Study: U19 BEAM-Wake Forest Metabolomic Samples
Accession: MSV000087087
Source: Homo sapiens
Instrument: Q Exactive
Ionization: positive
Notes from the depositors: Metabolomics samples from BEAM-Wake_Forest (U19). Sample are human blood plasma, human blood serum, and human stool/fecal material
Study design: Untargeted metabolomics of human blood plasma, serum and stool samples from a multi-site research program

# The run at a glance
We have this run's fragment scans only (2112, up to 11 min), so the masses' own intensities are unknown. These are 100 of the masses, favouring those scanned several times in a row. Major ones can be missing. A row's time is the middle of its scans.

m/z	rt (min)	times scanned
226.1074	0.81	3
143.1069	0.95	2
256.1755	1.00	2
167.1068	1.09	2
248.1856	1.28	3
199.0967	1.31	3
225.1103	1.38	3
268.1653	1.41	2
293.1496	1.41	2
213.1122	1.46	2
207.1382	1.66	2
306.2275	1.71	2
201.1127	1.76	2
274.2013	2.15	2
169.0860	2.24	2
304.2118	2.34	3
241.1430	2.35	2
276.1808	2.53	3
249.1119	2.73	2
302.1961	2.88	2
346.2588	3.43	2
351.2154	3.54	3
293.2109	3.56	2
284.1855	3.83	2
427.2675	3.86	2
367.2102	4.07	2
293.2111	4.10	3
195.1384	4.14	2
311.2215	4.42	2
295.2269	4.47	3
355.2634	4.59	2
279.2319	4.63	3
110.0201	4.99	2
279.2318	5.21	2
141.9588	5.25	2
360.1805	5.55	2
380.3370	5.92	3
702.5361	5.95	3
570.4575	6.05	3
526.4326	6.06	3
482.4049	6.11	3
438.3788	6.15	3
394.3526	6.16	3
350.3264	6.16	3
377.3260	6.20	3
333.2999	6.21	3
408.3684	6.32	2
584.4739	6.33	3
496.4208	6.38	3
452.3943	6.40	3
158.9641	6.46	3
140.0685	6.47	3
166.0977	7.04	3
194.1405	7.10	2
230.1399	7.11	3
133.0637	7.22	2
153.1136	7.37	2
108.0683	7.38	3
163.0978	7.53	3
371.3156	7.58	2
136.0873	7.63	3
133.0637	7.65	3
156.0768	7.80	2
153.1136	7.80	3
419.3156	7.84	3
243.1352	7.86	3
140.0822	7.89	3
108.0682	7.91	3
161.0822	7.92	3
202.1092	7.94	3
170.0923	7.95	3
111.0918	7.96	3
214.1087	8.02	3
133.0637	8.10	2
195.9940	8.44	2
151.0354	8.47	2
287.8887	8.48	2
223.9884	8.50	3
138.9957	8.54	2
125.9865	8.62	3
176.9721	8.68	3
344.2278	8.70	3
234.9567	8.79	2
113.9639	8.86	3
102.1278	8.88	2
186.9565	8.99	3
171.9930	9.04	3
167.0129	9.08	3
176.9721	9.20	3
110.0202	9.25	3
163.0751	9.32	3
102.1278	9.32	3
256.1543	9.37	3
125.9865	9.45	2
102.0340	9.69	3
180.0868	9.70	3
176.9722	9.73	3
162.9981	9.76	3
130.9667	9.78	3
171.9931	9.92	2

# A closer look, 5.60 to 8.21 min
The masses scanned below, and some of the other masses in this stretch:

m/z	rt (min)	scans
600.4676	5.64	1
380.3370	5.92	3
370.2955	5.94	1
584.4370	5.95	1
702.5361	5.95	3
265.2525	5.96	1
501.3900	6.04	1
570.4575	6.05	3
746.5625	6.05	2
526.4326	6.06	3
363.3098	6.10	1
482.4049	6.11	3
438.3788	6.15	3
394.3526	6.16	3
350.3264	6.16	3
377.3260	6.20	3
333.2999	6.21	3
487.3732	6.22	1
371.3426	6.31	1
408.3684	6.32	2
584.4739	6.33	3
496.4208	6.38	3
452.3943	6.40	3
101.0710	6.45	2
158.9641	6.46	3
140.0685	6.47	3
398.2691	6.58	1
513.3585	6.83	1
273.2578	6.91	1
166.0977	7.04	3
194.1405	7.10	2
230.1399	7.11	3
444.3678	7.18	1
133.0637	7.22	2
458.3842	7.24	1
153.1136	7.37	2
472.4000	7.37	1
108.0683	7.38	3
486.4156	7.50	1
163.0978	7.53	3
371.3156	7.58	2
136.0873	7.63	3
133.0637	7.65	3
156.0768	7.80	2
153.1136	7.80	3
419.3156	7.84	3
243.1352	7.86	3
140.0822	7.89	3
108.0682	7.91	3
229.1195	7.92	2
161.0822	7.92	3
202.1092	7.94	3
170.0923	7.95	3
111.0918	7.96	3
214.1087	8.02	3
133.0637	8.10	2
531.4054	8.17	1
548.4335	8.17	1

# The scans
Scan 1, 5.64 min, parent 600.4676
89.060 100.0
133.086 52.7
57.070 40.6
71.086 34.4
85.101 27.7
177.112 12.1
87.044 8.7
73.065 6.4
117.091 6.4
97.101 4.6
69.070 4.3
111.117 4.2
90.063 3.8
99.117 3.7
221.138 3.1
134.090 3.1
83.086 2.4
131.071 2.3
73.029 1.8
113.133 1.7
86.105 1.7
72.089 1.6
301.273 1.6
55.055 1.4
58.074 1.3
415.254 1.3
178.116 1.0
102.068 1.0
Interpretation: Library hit: Polidocanol; C30H62O10; [M+NH4]+; CCCCCCCCCCCCOCCOCCOCCOCCOCCOCCOCCOCCOCCO. Chain, branch and double-bond positions are not determined. Compound class: Organooxygen compounds.
Peak assignments: 55.055: C4H7+; 57.070: C4H9+; 69.070: C5H9+; 71.086: C5H11+; 73.065: C4H9O+; 83.086: C6H11+; 85.101: C6H13+; 87.044: C4H7O2+; 89.060: C4H9O2+; 97.101: C7H13+; 99.117: C7H15+; 111.117: C8H15+; 113.133: C8H17+; 117.091: C6H13O2+; 131.071: C6H11O3+; 133.086: C6H13O3+; 177.112: C8H17O4+; 221.138: C10H21O5+

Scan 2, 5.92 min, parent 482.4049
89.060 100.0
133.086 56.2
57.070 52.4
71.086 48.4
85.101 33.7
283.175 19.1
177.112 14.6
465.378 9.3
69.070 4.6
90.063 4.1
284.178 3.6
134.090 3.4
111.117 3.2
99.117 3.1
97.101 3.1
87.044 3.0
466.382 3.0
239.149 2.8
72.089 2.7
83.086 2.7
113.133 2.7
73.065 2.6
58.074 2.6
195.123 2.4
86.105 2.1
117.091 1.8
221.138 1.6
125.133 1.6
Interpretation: Likely formula C25H52O7 ([M+NH4]+, ion C25H56NO7+). Estimated probability 1.00. Class: Organooxygen compounds.
Peak assignments: 57.070: C4H9+; 69.070: C5H9+; 71.086: C5H11+; 85.101: C6H13+; 283.175: C12H27O7+ loss of C13H29N; 465.378: C25H53O7+ loss of NH3

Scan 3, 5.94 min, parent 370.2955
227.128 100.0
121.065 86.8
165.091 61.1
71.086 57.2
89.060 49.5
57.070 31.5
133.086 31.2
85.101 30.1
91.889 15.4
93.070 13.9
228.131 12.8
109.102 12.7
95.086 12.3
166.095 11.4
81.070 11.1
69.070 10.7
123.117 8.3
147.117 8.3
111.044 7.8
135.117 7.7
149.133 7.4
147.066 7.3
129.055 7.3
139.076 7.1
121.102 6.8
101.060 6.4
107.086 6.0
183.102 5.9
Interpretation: Likely formula C21H36O4 ([M+NH4]+, ion C21H40NO4+). Estimated probability 0.94. Class: Phenol ethers.
Peak assignments: 57.070: C4H9+; 69.070: C5H9+; 71.086: C5H11+; 81.070: C6H9+; 85.101: C6H13+; 93.070: C7H9+; 95.086: C7H11+; 101.060: C5H9O2+; 107.086: C8H11+; 109.102: C8H13+; 111.044: C6H7O2+; 121.065: C8H9O+; 121.102: C9H13+; 123.117: C9H15+; 129.055: C6H9O3+; 135.117: C10H15+; 139.076: C8H11O2+; 147.066: C6H11O4+; 147.117: C11H15+; 149.133: C11H17+; 165.091: C10H13O2+; 183.102: C10H15O3+ loss of C11H25NO; 227.128: C12H19O4+ loss of C9H21N

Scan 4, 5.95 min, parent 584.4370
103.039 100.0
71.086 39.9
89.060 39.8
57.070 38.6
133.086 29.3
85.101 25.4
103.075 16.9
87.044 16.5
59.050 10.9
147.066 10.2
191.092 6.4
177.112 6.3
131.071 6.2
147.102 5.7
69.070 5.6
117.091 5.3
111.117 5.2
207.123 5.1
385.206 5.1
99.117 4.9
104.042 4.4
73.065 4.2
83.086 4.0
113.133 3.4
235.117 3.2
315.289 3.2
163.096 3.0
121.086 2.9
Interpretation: Likely formula C29H58O10 ([M+NH4]+, ion C29H62NO10+). Estimated probability 1.00. Class: Carboxylic acids and derivatives.
Chance of each structure for C29H58O10 [M+NH4]+: CCCCCCCCCCCCCOCCOCCOCCOCCOCCOCCOCCOCC(=O)O 50%; other 50%
Peak assignments: 57.070: C4H9+; 59.050: C3H7O+; 69.070: C5H9+; 71.086: C5H11+; 73.065: C4H9O+; 83.086: C6H11+; 85.101: C6H13+; 87.044: C4H7O2+; 89.060: C4H9O2+; 99.117: C7H15+; 103.039: C4H7O3+; 103.075: C5H11O2+; 111.117: C8H15+; 117.091: C6H13O2+; 131.071: C6H11O3+; 133.086: C6H13O3+; 147.066: C6H11O4+; 147.102: C7H15O3+; 177.112: C8H17O4+; 191.092: C8H15O5+; 207.123: C9H19O5+; 385.206: C16H33O10+ loss of C13H29N

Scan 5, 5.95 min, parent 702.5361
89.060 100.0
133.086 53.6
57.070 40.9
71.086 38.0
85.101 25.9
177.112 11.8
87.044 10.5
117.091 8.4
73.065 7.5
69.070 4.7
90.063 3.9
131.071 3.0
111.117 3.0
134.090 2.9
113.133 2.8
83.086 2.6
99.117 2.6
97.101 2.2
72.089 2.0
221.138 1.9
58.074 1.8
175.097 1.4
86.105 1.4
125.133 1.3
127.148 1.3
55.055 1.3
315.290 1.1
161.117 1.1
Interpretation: Likely formula C35H72O12 ([M+NH4]+, ion C35H76NO12+). Estimated probability 0.96. Class: Organooxygen compounds.
Peak assignments: 57.070: C4H9+; 69.070: C5H9+; 71.086: C5H11+; 73.065: C4H9O+; 85.101: C6H13+; 87.044: C4H7O2+; 89.060: C4H9O2+; 117.091: C6H13O2+; 133.086: C6H13O3+; 177.112: C8H17O4+

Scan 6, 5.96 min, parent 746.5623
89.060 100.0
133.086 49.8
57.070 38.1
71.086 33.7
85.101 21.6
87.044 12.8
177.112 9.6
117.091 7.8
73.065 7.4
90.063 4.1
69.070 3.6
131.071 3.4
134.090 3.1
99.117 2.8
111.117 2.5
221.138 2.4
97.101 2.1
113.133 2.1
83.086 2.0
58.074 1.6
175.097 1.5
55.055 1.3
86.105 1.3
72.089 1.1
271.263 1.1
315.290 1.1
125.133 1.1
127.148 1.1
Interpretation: Likely formula C37H76O13 ([M+NH4]+, ion C37H80NO13+). Estimated probability 0.98. Class: Organooxygen compounds.
Peak assignments: 57.070: C4H9+; 71.086: C5H11+; 73.065: C4H9O+; 85.101: C6H13+; 87.044: C4H7O2+; 89.060: C4H9O2+; 117.091: C6H13O2+; 133.086: C6H13O3+; 177.112: C8H17O4+

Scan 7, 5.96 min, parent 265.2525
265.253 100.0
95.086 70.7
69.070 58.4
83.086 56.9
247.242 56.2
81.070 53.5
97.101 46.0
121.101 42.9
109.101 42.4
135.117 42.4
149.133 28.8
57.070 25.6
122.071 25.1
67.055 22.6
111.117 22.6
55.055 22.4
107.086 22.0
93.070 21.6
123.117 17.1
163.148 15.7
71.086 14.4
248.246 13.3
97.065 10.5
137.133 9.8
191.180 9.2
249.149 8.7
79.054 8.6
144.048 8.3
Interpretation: Composition C18H33O+; not identified further. Estimated probability 1.00. Class: Fatty Acyls.
Peak assignments: 55.055: C4H7+; 57.070: C4H9+; 67.055: C5H7+ loss of C13H26O; 69.070: C5H9+ loss of C13H24O; 71.086: C5H11+ loss of C13H22O; 79.054: C6H7+ loss of C12H26O; 81.070: C6H9+ loss of C12H24O; 83.086: C6H11+ loss of C12H22O; 93.070: C7H9+ loss of C11H24O; 95.086: C7H11+ loss of C11H22O; 97.065: C6H9O+ loss of C12H24; 97.101: C7H13+ loss of C11H20O; 107.086: C8H11+ loss of C10H22O; 109.101: C8H13+ loss of C10H20O; 111.117: C8H15+ loss of C10H18O; 121.101: C9H13+ loss of C9H20O; 123.117: C9H15+ loss of C9H18O; 135.117: C10H15+ loss of C8H18O; 137.133: C10H17+ loss of C8H16O; 149.133: C11H17+ loss of C7H16O; 163.148: C12H19+ loss of C6H14O; 191.180: C14H23+ loss of C4H10O; 247.242: C18H31+ loss of H2O; 265.253: C18H33O+ (precursor)

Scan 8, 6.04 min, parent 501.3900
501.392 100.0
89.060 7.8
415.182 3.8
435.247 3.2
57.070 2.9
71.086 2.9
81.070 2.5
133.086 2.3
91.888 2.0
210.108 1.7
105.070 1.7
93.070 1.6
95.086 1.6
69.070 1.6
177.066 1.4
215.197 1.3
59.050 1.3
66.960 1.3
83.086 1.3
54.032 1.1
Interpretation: Small ions: 133.086 C6H13O3+, 105.070 C8H9+, 95.086 C7H11+, 93.070 C7H9+, 89.060 C4H9O2+, 83.086 C6H11+, 81.070 C6H9+, 71.086 C5H11+, 69.070 C5H9+, 59.050 C3H7O+, 57.070 C4H9+. Often a marker: 133.086 (polyethylene glycol unit), 89.060 (polyethylene glycol unit); isomers are possible. Formula: undetermined. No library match.

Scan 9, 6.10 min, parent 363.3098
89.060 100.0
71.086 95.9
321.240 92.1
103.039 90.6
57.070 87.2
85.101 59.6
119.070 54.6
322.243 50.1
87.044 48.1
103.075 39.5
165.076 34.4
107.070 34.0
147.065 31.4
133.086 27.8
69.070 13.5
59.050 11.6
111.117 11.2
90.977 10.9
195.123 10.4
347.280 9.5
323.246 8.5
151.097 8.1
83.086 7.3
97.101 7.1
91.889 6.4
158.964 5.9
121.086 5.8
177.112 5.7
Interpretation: [M+H]+ of C20H42O5; probably 3,6,9,12-Tetraoxatetracosan-1-ol, CCCCCCCCCCCCOCCOCCOCCOCCO or a near isomer. Estimated probability 0.71. Class: Organooxygen compounds.
Chance of each structure for C20H42O5 [M+H]+: 3,6,9,12-Tetraoxatetracosan-1-ol, CCCCCCCCCCCCOCCOCCOCCOCCO 19%; 2-[2-[2-[2-(3-methylundecoxy)ethoxy]ethoxy]ethoxy]ethanol, CCCCCCCCC(C)CCOCCOCCOCCOCCO 5%; other 76%
Peak assignments: 57.070: C4H9+; 59.050: C3H7O+; 69.070: C5H9+; 71.086: C5H11+; 83.086: C6H11+; 85.101: C6H13+; 87.044: C4H7O2+; 97.101: C7H13+; 103.039: C4H7O3+; 103.075: C5H11O2+; 107.070: C4H11O3+; 111.117: C8H15+; 119.070: C5H11O3+; 121.086: C5H13O3+; 147.065: C6H11O4+; 151.097: C6H15O4+; 165.076: C6H13O5+ loss of C14H30; 195.123: C8H19O5+ loss of C12H24; 347.280: C19H39O5+ loss of CH4

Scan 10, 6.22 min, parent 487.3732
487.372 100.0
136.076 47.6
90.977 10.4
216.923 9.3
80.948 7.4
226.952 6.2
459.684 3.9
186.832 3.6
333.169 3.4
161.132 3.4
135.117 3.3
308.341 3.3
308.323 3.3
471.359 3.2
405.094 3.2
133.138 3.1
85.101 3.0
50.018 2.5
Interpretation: Small ions: 161.132 C12H17+, 136.076 C8H10NO+, 135.117 C10H15+, 85.101 C6H13+. Often a marker: 136.076 (tyrosine immonium); isomers are possible. Formula: undetermined. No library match.

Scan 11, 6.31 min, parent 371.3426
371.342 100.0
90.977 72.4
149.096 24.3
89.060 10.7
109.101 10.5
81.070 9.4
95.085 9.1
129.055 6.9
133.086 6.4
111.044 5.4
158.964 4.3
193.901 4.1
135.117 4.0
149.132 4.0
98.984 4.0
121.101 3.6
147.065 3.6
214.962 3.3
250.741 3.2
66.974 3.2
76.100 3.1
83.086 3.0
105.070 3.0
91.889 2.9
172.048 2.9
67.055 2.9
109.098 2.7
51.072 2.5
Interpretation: Small ions: 149.132 C11H17+, 149.096 C10H13O+, 147.065 C6H11O4+, 135.117 C10H15+, 133.086 C6H13O3+, 129.055 C6H9O3+, 121.101 C9H13+, 111.044 C6H7O2+, 109.101 C8H13+, 95.085 C7H11+, 89.060 C4H9O2+, 81.070 C6H9+. Formula: undetermined. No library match.

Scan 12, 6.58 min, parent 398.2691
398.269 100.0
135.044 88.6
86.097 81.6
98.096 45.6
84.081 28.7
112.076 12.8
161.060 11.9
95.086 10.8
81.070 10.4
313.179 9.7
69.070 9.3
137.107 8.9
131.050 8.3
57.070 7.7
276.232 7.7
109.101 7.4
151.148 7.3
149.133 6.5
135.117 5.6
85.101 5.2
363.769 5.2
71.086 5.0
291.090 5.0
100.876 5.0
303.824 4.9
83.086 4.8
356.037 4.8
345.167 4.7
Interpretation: Likely formula C25H35NO3 ([M+H]+, ion C25H36NO3+). Estimated probability 0.97. Class: Benzodioxoles.
Chance of each structure for C25H35NO3 [M+H]+: O=C(C=CCCCCCCCCC=Cc1ccc2c(c1)OCO2)N1CCCCC1 48%; other 52%
Peak assignments: 57.070: C4H9+; 69.070: C5H9+; 71.086: C5H11+; 81.070: C6H9+; 83.086: C6H11+; 84.081: C5H10N+; 85.101: C6H13+; 86.097: C5H12N+; 95.086: C7H11+; 98.096: C6H12N+; 109.101: C8H13+; 112.076: C6H10NO+; 131.050: C9H7O+; 135.044: C8H7O2+; 135.117: C10H15+; 149.133: C11H17+; 151.148: C11H19+; 161.060: C10H9O2+; 276.232: C18H30NO+ loss of C7H6O2; 313.179: C20H25O3+ loss of C5H11N; 398.269: C25H36NO3+ (precursor)

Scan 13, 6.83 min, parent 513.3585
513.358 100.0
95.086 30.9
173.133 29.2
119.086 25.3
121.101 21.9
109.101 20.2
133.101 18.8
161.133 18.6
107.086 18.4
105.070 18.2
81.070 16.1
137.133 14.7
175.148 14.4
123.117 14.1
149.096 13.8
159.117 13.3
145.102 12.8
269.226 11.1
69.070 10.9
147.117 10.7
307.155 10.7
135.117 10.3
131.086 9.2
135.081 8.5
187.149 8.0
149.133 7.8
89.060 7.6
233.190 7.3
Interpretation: Likely formula C32H48O5 ([M+H]+, ion C32H49O5+). Estimated probability 0.99. Class: Prenol lipids.
Chance of each structure for C32H48O5 [M+H]+: AKBA, CC(=O)OC1CCC2(C)C(CCC3(C)C2C(=O)C=C2C4C(C)C(C)CCC4(C)CCC23C)C1(C)C(=O)O 10%; CC(=O)OC1CCC2(C)C(CCC3(C)C2C(=O)C=C2C4CC(C)(C)CCC4(C)CCC23C)C1(C)C(=O)O 4%; other 86%
Peak assignments: 69.070: C5H9+; 81.070: C6H9+; 95.086: C7H11+; 105.070: C8H9+; 107.086: C8H11+; 109.101: C8H13+; 119.086: C9H11+; 121.101: C9H13+; 123.117: C9H15+; 131.086: C10H11+; 133.101: C10H13+; 135.081: C9H11O+; 135.117: C10H15+; 137.133: C10H17+; 145.102: C11H13+; 147.117: C11H15+; 149.096: C10H13O+; 149.133: C11H17+; 159.117: C12H15+; 161.133: C12H17+; 173.133: C13H17+; 175.148: C13H19+; 187.149: C14H19+; 233.190: C16H25O+; 269.226: C20H29+; 307.155: C17H23O5+; 513.358: C32H49O5+ (precursor)

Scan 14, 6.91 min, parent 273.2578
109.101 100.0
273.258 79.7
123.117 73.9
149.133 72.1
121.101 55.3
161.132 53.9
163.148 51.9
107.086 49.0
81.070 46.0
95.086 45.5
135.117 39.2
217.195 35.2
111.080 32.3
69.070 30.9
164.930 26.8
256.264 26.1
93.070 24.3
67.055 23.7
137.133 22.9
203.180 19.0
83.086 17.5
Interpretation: Composition C20H33+; not identified further. Estimated probability 1.00.
Peak assignments: 67.055: C5H7+; 69.070: C5H9+; 81.070: C6H9+ loss of C14H24; 83.086: C6H11+ loss of C14H22; 93.070: C7H9+ loss of C13H24; 95.086: C7H11+ loss of C13H22; 107.086: C8H11+ loss of C12H22; 109.101: C8H13+ loss of C12H20; 121.101: C9H13+ loss of C11H20; 123.117: C9H15+ loss of C11H18; 135.117: C10H15+ loss of C10H18; 137.133: C10H17+ loss of C10H16; 149.133: C11H17+ loss of C9H16; 161.132: C12H17+ loss of C8H16; 163.148: C12H19+ loss of C8H14; 203.180: C15H23+ loss of C5H10; 217.195: C16H25+ loss of C4H8; 273.258: C20H33+ (precursor)

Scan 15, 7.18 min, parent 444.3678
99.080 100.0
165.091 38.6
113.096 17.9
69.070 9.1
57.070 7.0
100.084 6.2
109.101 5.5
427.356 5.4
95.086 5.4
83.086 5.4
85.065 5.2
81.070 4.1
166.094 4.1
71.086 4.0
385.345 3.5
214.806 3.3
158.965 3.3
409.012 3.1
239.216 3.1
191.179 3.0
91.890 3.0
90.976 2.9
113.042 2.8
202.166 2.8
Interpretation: Best ion formula, uncertain: C25H50NO5+. Estimated probability 0.61.
Peak assignments: 57.070: C4H9+; 69.070: C5H9+; 71.086: C5H11+; 81.070: C6H9+; 83.086: C6H11+; 85.065: C5H9O+; 95.086: C7H11+; 99.080: C6H11O+; 109.101: C8H13+; 113.096: C7H13O+; 165.091: C10H13O2+

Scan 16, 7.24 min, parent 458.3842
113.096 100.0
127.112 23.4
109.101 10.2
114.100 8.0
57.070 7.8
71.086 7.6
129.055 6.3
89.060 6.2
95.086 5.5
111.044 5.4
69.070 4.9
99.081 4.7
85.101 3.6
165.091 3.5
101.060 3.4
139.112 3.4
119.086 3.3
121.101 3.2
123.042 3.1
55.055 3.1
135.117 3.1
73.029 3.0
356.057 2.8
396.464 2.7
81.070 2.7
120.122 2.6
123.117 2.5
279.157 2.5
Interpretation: Best ion formula, uncertain: C26H52NO5+. Estimated probability 0.81.
Peak assignments: 57.070: C4H9+; 69.070: C5H9+; 71.086: C5H11+; 95.086: C7H11+; 99.081: C6H11O+; 109.101: C8H13+; 111.044: C6H7O2+; 113.096: C7H13O+; 127.112: C8H15O+; 129.055: C6H9O3+

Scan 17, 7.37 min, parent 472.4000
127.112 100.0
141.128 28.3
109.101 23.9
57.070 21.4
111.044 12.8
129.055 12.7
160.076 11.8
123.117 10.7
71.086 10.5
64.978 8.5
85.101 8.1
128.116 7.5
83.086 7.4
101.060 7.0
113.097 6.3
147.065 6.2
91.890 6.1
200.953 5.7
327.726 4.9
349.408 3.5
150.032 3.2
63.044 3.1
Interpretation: Best ion formula, uncertain: C27H54NO5+. Estimated probability 0.90.
Peak assignments: 57.070: C4H9+; 71.086: C5H11+; 83.086: C6H11+; 85.101: C6H13+; 101.060: C5H9O2+; 109.101: C8H13+; 111.044: C6H7O2+; 113.097: C7H13O+; 123.117: C9H15+; 127.112: C8H15O+; 129.055: C6H9O3+; 141.128: C9H17O+; 147.065: C6H11O4+; 160.076: C10H10NO+

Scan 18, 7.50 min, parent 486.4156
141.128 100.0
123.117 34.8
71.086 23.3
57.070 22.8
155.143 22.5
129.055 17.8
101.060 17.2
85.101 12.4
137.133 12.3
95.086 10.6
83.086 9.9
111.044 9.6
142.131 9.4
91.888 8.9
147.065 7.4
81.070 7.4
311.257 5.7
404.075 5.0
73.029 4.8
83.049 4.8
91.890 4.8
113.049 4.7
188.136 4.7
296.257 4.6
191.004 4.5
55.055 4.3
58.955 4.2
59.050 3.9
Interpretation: Best ion formula, uncertain: C28H56NO5+. Estimated probability 0.59.
Peak assignments: 55.055: C4H7+; 57.070: C4H9+; 71.086: C5H11+; 73.029: C3H5O2+; 81.070: C6H9+; 83.049: C5H7O+; 83.086: C6H11+; 85.101: C6H13+; 95.086: C7H11+; 101.060: C5H9O2+; 111.044: C6H7O2+; 123.117: C9H15+; 129.055: C6H9O3+; 137.133: C10H17+; 141.128: C9H17O+; 147.065: C6H11O4+; 155.143: C10H19O+

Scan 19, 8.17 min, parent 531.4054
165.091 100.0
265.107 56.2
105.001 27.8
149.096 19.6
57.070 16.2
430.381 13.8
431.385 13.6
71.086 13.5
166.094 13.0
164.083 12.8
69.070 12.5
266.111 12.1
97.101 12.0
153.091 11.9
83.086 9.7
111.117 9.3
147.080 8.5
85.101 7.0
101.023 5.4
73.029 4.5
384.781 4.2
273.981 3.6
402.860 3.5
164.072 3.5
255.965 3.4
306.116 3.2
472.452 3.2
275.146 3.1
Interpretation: [M+H]+ of vitamin e succinate (C33H54O5); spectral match. Cc1c(C)c2c(c(C)c1OC(=O)CCC(=O)O)CCC(C)(CCCC(C)CCCC(C)CCCC(C)C)O2 Branching and double-bond position are not determined by this spectrum. Belongs to Prenol lipids.
Peak assignments: 57.070: C4H9+; 69.070: C5H9+; 71.086: C5H11+; 73.029: C3H5O2+; 83.086: C6H11+; 85.101: C6H13+; 97.101: C7H13+; 101.023: C4H5O3+; 111.117: C8H15+; 147.080: C10H11O+; 149.096: C10H13O+; 153.091: C9H13O2+; 164.083: C10H12O2+•; 165.091: C10H13O2+; 265.107: C14H17O5+; 430.381: C29H50O2+•

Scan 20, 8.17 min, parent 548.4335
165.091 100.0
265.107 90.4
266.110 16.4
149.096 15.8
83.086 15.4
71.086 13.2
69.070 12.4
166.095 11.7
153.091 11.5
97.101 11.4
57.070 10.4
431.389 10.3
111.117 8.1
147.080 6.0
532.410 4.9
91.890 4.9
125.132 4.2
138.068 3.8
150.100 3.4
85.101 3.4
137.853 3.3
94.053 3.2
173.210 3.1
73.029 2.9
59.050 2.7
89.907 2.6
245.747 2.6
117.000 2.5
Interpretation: Elutes with scan 19, and together they fit one molecule, C33H54O5, as [M+H]+ there and [M+NH4]+ here. [M+NH4]+ of C33H54O5; probably vitamin e succinate, Cc1c(C)c2c(c(C)c1OC(=O)CCC(=O)O)CCC(C)(CCCC(C)CCCC(C)CCCC(C)C)O2 or a near isomer. Estimated probability 0.72. Class: Prenol lipids.
Peak assignments: 57.070: C4H9+; 69.070: C5H9+; 71.086: C5H11+; 83.086: C6H11+; 97.101: C7H13+; 111.117: C8H15+; 125.132: C9H17+; 147.080: C10H11O+; 149.096: C10H13O+; 153.091: C9H13O2+; 165.091: C10H13O2+; 265.107: C14H17O5+; 431.389: C29H51O2+ loss of C4H7NO3

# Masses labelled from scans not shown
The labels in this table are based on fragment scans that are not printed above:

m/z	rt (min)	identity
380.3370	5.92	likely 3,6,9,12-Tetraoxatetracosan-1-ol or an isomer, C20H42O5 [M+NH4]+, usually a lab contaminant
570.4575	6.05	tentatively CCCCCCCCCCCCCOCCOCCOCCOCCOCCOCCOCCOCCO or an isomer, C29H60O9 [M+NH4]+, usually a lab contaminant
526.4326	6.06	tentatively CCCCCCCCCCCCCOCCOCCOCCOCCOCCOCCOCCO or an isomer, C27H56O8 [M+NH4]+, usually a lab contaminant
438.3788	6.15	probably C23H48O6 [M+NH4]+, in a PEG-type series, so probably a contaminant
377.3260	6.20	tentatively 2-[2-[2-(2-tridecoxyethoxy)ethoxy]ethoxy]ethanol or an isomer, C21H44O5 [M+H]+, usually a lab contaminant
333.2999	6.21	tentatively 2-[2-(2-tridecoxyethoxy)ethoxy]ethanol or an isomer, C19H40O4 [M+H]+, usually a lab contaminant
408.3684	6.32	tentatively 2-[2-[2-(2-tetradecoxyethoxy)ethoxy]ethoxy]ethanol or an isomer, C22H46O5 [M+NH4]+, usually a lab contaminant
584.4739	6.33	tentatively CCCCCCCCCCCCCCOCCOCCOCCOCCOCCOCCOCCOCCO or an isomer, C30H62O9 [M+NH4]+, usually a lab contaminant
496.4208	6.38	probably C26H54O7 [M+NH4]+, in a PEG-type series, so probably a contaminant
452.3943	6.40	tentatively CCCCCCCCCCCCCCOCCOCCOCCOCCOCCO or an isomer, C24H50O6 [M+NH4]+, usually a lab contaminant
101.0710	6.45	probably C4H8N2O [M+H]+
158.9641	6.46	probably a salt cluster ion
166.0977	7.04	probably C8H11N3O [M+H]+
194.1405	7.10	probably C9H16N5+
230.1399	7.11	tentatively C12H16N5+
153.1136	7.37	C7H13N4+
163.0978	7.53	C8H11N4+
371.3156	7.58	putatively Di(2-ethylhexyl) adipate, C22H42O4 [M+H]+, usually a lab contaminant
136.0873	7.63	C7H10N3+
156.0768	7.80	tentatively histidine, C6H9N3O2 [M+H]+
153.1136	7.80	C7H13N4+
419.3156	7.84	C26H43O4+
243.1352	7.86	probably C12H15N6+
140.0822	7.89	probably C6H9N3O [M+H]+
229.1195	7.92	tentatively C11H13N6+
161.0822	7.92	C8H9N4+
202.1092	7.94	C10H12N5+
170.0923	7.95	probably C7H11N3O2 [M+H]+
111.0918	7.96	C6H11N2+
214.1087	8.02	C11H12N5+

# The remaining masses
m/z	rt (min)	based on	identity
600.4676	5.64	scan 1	putatively Polidocanol or an isomer, C30H62O10 [M+NH4]+, usually a lab contaminant
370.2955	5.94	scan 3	probably C21H36O4 [M+NH4]+
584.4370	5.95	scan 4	probably C29H58O10 [M+NH4]+, in a PEG-type series, so probably a contaminant
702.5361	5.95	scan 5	probably C35H72O12 [M+NH4]+, in a PEG-type series, so probably a contaminant
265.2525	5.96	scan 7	C18H33O+
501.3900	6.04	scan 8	unknown
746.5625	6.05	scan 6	probably C37H76O13 [M+NH4]+, in a PEG-type series, so probably a contaminant
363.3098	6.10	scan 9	likely 3,6,9,12-Tetraoxatetracosan-1-ol or an isomer, C20H42O5 [M+H]+, usually a lab contaminant
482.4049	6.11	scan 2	probably C25H52O7 [M+NH4]+, in a PEG-type series, so probably a contaminant
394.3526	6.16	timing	probably [M+NH4]+ of the molecule that gives 377.3260 (C21H44O5), usually a lab contaminant
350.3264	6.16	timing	probably [M+NH4]+ of the molecule that gives 333.2999 (tentatively 2-[2-(2-tridecoxyethoxy)ethoxy]ethanol or an isomer), usually a lab contaminant
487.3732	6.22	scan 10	unknown
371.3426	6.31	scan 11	unknown
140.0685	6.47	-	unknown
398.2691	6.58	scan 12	probably C25H35NO3 [M+H]+
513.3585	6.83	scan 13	probably C32H48O5 [M+H]+
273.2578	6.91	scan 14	C20H33+
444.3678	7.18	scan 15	tentatively C25H50NO5+
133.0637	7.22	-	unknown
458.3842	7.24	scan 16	tentatively C26H52NO5+
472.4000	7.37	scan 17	tentatively C27H54NO5+
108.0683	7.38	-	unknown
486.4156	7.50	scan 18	tentatively C28H56NO5+
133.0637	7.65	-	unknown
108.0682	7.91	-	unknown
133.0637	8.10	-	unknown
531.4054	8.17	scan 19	putatively vitamin e succinate or an isomer, C33H54O5 [M+H]+
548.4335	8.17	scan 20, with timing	probably [M+NH4]+ of the molecule that gives 531.4054 (putatively vitamin e succinate or an isomer)

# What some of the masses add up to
- At 6.20 min, 2 masses probably come from one molecule, tentatively 2-[2-[2-(2-tridecoxyethoxy)ethoxy]ethoxy]ethanol or an isomer (C21H44O5), usually a lab contaminant: 377.3260 [M+H]+ and 394.3526 [M+NH4]+.
- At 6.21 min, 2 masses probably come from one molecule, tentatively 2-[2-(2-tridecoxyethoxy)ethoxy]ethanol or an isomer (C19H40O4), usually a lab contaminant: 333.2999 [M+H]+ and 350.3264 [M+NH4]+.
- At 8.17 min, 2 masses probably come from one molecule, putatively vitamin e succinate or an isomer (C33H54O5): 531.4054 [M+H]+ and 548.4335 [M+NH4]+.